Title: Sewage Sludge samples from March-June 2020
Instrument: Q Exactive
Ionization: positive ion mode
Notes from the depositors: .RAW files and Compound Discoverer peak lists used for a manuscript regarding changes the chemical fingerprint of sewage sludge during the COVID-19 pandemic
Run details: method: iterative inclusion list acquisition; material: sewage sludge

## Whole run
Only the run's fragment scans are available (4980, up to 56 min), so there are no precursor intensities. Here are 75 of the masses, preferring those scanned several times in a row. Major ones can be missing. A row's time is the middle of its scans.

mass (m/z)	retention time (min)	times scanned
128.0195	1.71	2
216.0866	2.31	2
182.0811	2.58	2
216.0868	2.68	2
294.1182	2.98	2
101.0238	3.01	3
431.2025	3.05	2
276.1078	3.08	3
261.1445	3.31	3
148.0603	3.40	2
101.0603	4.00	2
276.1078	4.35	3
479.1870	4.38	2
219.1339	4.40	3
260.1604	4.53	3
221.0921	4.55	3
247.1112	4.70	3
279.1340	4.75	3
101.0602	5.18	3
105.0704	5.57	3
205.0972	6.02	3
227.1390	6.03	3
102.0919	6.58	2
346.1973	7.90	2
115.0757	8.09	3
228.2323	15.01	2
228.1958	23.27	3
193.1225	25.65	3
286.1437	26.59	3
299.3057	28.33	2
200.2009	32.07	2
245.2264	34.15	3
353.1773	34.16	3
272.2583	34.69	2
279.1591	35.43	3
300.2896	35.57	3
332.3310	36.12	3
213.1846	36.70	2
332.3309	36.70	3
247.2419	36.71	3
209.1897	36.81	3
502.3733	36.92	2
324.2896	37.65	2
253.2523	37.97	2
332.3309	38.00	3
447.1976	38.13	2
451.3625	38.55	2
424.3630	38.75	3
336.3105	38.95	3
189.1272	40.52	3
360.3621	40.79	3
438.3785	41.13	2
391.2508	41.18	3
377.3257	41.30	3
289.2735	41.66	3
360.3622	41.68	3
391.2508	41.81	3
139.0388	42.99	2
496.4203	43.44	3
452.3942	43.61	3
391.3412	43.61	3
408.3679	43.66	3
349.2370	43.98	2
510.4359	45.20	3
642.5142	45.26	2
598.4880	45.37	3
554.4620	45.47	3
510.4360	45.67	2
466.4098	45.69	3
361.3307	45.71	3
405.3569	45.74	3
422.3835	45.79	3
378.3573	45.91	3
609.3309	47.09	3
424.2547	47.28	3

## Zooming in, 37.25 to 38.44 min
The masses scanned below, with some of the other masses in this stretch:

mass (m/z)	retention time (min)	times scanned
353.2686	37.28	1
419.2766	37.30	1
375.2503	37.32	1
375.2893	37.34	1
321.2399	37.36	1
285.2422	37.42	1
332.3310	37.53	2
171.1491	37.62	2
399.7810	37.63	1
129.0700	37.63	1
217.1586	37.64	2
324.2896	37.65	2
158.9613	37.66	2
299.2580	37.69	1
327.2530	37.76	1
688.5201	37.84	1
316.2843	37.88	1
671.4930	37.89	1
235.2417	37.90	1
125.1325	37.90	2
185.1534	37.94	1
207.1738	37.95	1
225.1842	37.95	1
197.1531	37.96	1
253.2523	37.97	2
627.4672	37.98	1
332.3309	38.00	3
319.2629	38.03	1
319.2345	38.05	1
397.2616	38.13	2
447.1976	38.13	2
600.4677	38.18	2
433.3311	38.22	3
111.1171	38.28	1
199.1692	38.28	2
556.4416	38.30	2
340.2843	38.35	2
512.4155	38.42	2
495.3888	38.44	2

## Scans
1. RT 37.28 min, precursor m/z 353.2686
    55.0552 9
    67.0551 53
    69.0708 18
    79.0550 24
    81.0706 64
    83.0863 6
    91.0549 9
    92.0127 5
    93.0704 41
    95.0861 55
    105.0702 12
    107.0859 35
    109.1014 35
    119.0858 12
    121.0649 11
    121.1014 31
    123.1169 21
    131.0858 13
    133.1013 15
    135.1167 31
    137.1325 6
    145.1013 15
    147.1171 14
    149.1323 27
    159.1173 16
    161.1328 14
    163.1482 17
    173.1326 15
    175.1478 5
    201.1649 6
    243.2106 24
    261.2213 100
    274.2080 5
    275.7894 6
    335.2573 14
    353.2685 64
Composition C21H37O4+; not identified further. Likely class: Fatty Acyls.
Annotated peaks: 55.0552 C4H7+ | 67.0551 C5H7+ | 69.0708 C5H9+ | 79.0550 C6H7+ | 81.0706 C6H9+ | 83.0863 C6H11+ | 91.0549 C7H7+ | 93.0704 C7H9+ | 95.0861 C7H11+ | 105.0702 C8H9+ | 107.0859 C8H11+ | 109.1014 C8H13+ | 119.0858 C9H11+ | 121.0649 C8H9O+ | 121.1014 C9H13+ | 123.1169 C9H15+ | 131.0858 C10H11+ | 133.1013 C10H13+ | 135.1167 C10H15+ | 137.1325 C10H17+ | 145.1013 C11H13+ | 147.1171 C11H15+ | 149.1323 C11H17+ | 159.1173 C12H15+ | 161.1328 C12H17+ (C9H20O4 lost) | 163.1482 C12H19+ (C9H18O4 lost) | 173.1326 C13H17+ | 175.1478 C13H19+ (C8H18O4 lost) | 353.2685 C21H37O4+ (precursor)

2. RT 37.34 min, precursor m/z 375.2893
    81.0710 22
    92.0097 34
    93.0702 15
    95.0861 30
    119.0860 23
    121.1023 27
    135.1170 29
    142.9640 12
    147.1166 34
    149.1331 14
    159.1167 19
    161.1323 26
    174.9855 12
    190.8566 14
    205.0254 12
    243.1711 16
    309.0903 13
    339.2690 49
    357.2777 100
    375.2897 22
Ion C24H39O3+, likely [M+H]+ of C24H38O3; structure open. Likely class: Steroids and steroid derivatives.
Annotated peaks: 81.0710 C6H9+ | 93.0702 C7H9+ | 95.0861 C7H11+ | 119.0860 C9H11+ | 121.1023 C9H13+ | 135.1170 C10H15+ | 147.1166 C11H15+ | 149.1331 C11H17+ | 159.1167 C12H15+ | 161.1323 C12H17+ | 339.2690 C24H35O+ (2 H2O lost) | 375.2897 C24H39O3+ (precursor)

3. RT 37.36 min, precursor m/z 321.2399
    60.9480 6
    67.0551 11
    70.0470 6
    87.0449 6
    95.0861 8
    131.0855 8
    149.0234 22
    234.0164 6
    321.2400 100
Tentative composition C18H34NaO3+.

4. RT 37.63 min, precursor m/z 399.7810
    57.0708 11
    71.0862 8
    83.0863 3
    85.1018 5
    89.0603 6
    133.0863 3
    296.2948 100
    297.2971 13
Small ions: 89.0603 C4H9O2+, 85.1018 C6H13+, 71.0862 C5H11+. Formula: undetermined. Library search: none.

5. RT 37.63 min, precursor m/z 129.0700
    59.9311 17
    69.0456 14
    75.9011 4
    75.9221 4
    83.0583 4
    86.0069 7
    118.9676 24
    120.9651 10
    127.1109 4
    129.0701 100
Tentative composition C10H9+. May be an in-source fragment.

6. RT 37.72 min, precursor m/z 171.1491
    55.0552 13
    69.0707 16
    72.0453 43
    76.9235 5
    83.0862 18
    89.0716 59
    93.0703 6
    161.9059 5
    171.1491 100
Ion C9H19N2O+, likely [M+H]+ of C9H18N2O; structure open.
Chance of each structure for C9H18N2O [M+H]+: 3-Cyclohexyl-1,1-dimethylurea, CN(C)C(=O)NC1CCCCC1: 0.27 | not listed: 0.73
Annotated peaks: 55.0552 C4H7+ (C5H12N2O lost) | 69.0707 C5H9+ (C4H10N2O lost) | 72.0453 C3H6NO+ (C6H13N lost) | 83.0862 C6H11+ (C3H8N2O lost) | 89.0716 C3H9N2O+ (C6H10 lost) | 93.0703 C7H9+ | 171.1491 C9H19N2O+ (precursor)

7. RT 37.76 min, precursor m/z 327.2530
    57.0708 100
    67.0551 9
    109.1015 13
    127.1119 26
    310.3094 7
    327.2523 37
Tentative composition C19H35O4+.
Annotated peaks: 57.0708 C4H9+ | 67.0551 C5H7+ | 109.1015 C8H13+ | 127.1119 C8H15O+ | 327.2523 C19H35O4+ (precursor)

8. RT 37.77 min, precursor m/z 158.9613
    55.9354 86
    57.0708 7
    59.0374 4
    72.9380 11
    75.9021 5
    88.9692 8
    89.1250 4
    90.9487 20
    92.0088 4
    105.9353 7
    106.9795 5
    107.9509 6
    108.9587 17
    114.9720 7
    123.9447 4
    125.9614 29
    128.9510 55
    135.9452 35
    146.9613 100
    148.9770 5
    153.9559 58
Likely salt cluster ion.

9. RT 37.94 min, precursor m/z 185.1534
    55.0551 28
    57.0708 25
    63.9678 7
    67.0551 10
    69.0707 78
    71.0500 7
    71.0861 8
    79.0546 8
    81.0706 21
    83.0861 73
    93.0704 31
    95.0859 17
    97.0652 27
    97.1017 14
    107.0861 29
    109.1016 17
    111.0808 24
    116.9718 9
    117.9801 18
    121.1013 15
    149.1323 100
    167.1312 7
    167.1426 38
Likely delta-Undecalactone, CCCCCCC1CCCC(=O)O1 or a close isomer (C11H20O2, [M+H]+).
Chance of each structure: delta-Undecalactone, CCCCCCC1CCCC(=O)O1 as [M+H]+: 0.31 | 11-hydroxyundecanoic acid, O=C(O)CCCCCCCCCCO as [M+H-H2O]+: 0.06 | CCCCCCC1(C)CCC(=O)O1 as [M+H]+: 0.04 | not listed: 0.59
Annotated peaks: 55.0551 C4H7+ (C7H14O2 lost) | 57.0708 C4H9+ (C7H12O2 lost) | 67.0551 C5H7+ (C6H14O2 lost) | 69.0707 C5H9+ (C6H12O2 lost) | 71.0500 C4H7O+ (C7H14O lost) | 71.0861 C5H11+ (C6H10O2 lost) | 79.0546 C6H7+ | 81.0706 C6H9+ (C5H12O2 lost) | 83.0861 C6H11+ (C5H10O2 lost) | 93.0704 C7H9+ | 95.0859 C7H11+ (C4H10O2 lost) | 97.0652 C6H9O+ (C5H12O lost) | 97.1017 C7H13+ (C4H8O2 lost) | 107.0861 C8H11+ | 109.1016 C8H13+ (C3H8O2 lost) | 111.0808 C7H11O+ (C4H10O lost) | 121.1013 C9H13+ | 149.1323 C11H17+ (2 H2O lost)

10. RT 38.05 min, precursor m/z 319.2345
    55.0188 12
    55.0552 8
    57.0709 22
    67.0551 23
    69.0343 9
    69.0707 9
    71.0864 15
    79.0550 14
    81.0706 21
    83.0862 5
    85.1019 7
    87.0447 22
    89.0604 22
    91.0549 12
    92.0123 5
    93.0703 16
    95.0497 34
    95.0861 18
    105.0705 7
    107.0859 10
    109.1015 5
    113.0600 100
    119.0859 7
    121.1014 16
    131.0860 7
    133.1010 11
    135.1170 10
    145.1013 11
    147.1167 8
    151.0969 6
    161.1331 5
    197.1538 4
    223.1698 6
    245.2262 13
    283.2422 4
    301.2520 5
Small ions: 135.1170 C10H15+, 121.1014 C9H13+, 119.0859 C9H11+, 113.0600 C6H9O2+, 107.0859 C8H11+, 105.0705 C8H9+, 95.0861 C7H11+, 95.0497 C6H7O+, 93.0703 C7H9+, 91.0549 C7H7+, 89.0604 C4H9O2+, 87.0447 C4H7O2+, 85.1019 C6H13+, 81.0706 C6H9+, 79.0550 C6H7+, 69.0343 C4H5O+. Often a marker: 89.0604 (polyethylene glycol unit); isomers are possible. Formula: undetermined. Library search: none.

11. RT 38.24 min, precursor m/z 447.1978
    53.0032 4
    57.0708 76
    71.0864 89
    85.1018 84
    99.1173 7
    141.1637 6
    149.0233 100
Small ions: 99.1173 C7H15+, 85.1018 C6H13+. Formula: undetermined. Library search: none.

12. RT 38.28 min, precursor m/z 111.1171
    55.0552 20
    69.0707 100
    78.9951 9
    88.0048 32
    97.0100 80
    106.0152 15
Composition C8H15+; not identified further.

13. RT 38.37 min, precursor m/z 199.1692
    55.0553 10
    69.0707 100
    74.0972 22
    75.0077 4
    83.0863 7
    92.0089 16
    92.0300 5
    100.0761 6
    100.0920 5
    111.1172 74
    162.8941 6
Ion C12H23O2+, likely [M+H]+ of C12H22O2; structure open.
Annotated peaks: 55.0553 C4H7+ (C8H16O2 lost) | 69.0707 C5H9+ (C7H14O2 lost) | 83.0863 C6H11+ (C6H12O2 lost) | 111.1172 C8H15+ (C4H8O2 lost)

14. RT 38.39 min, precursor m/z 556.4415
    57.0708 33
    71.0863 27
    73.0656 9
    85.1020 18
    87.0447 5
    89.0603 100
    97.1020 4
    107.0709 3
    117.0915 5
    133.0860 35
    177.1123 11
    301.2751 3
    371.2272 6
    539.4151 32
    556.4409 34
Likely Octaethylene glycol monododecyl ether, CCCCCCCCCCCCOCCOCCOCCOCCOCCOCCOCCOCCO or a close isomer (C28H58O9, [M+NH4]+). Likely class: Organooxygen compounds.
Annotated peaks: 57.0708 C4H9+ | 71.0863 C5H11+ | 73.0656 C4H9O+ | 85.1020 C6H13+ | 87.0447 C4H7O2+ | 89.0603 C4H9O2+ | 117.0915 C6H13O2+ | 133.0860 C6H13O3+ | 177.1123 C8H17O4+ | 556.4409 C28H62NO9+ (precursor)

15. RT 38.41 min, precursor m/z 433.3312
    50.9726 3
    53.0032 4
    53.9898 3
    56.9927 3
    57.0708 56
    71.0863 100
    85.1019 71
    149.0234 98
Ion C27H45O4+, likely [M+H]+ of C27H44O4; structure open. Likely class: Benzene and substituted derivatives.
Chance of each structure for C27H44O4 [M+H]+: CC(C)CCCCCCCOC(=O)c1ccccc1C(=O)OCCCCCCC(C)C: 0.14 | 2-O-decyl 1-O-nonyl benzene-1,2-dicarboxylate, CCCCCCCCCCOC(=O)c1ccccc1C(=O)OCCCCCCCCC: 0.09 | not listed: 0.77
Annotated peaks: 57.0708 C4H9+ | 71.0863 C5H11+ | 85.1019 C6H13+ | 149.0234 C8H5O3+

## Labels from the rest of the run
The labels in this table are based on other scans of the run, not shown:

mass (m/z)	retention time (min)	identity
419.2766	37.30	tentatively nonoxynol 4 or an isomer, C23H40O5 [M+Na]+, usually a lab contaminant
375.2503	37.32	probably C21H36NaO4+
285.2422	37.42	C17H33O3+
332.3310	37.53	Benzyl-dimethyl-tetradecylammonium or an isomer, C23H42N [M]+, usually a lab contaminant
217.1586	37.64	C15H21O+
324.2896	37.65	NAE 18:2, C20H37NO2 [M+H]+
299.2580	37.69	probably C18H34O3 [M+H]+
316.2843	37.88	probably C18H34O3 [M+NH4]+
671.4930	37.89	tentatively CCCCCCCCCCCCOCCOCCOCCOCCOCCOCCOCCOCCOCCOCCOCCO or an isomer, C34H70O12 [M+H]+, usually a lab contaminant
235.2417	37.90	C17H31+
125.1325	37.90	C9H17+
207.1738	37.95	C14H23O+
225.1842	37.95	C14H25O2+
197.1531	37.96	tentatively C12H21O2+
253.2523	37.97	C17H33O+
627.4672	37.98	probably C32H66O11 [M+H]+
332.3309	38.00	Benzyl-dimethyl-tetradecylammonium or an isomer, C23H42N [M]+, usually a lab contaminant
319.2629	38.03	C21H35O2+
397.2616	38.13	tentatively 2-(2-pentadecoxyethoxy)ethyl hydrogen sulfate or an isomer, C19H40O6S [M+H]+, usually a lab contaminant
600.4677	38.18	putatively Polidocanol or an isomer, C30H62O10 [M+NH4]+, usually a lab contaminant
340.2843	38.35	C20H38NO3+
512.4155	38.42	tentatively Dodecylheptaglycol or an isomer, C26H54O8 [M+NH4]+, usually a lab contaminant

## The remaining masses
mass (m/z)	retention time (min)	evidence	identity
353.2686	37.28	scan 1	C21H37O4+
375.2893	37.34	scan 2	probably C24H38O3 [M+H]+
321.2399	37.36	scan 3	tentatively C18H34NaO3+
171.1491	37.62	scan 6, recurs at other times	probably C9H18N2O [M+H]+ (perhaps background, or a peak's tail)
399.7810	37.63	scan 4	unknown
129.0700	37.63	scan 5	tentatively C10H9+
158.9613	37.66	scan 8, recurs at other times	probably a salt cluster ion (perhaps background, or a peak's tail)
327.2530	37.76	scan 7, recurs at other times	tentatively C19H35O4+ (perhaps background, or a peak's tail)
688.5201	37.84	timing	probably [M+NH4]+ of the molecule that gives 671.4930 (C34H70O12), usually a lab contaminant
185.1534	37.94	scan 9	likely delta-Undecalactone or an isomer, C11H20O2 [M+H]+
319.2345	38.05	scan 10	unknown
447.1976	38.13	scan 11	unknown
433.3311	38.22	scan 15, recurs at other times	probably C27H44O4 [M+H]+ (perhaps background, or a peak's tail)
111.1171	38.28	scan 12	probably C8H15+
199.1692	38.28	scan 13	probably C12H22O2 [M+H]+
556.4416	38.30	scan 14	likely Octaethylene glycol monododecyl ether or an isomer, C28H58O9 [M+NH4]+, usually a lab contaminant
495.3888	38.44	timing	probably [M+H]+ of the molecule that gives 512.4155 (tentatively Dodecylheptaglycol or an isomer), usually a lab contaminant

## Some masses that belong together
- At 37.89 min, 2 masses probably come from one molecule, tentatively CCCCCCCCCCCCOCCOCCOCCOCCOCCOCCOCCOCCOCCOCCOCCO or an isomer (C34H70O12), usually a lab contaminant: 671.4930 [M+H]+ and 688.5201 [M+NH4]+.
- At 38.42 min, 2 masses probably come from one molecule, tentatively Dodecylheptaglycol or an isomer (C26H54O8), usually a lab contaminant: 512.4155 [M+NH4]+ and 495.3888 [M+H]+.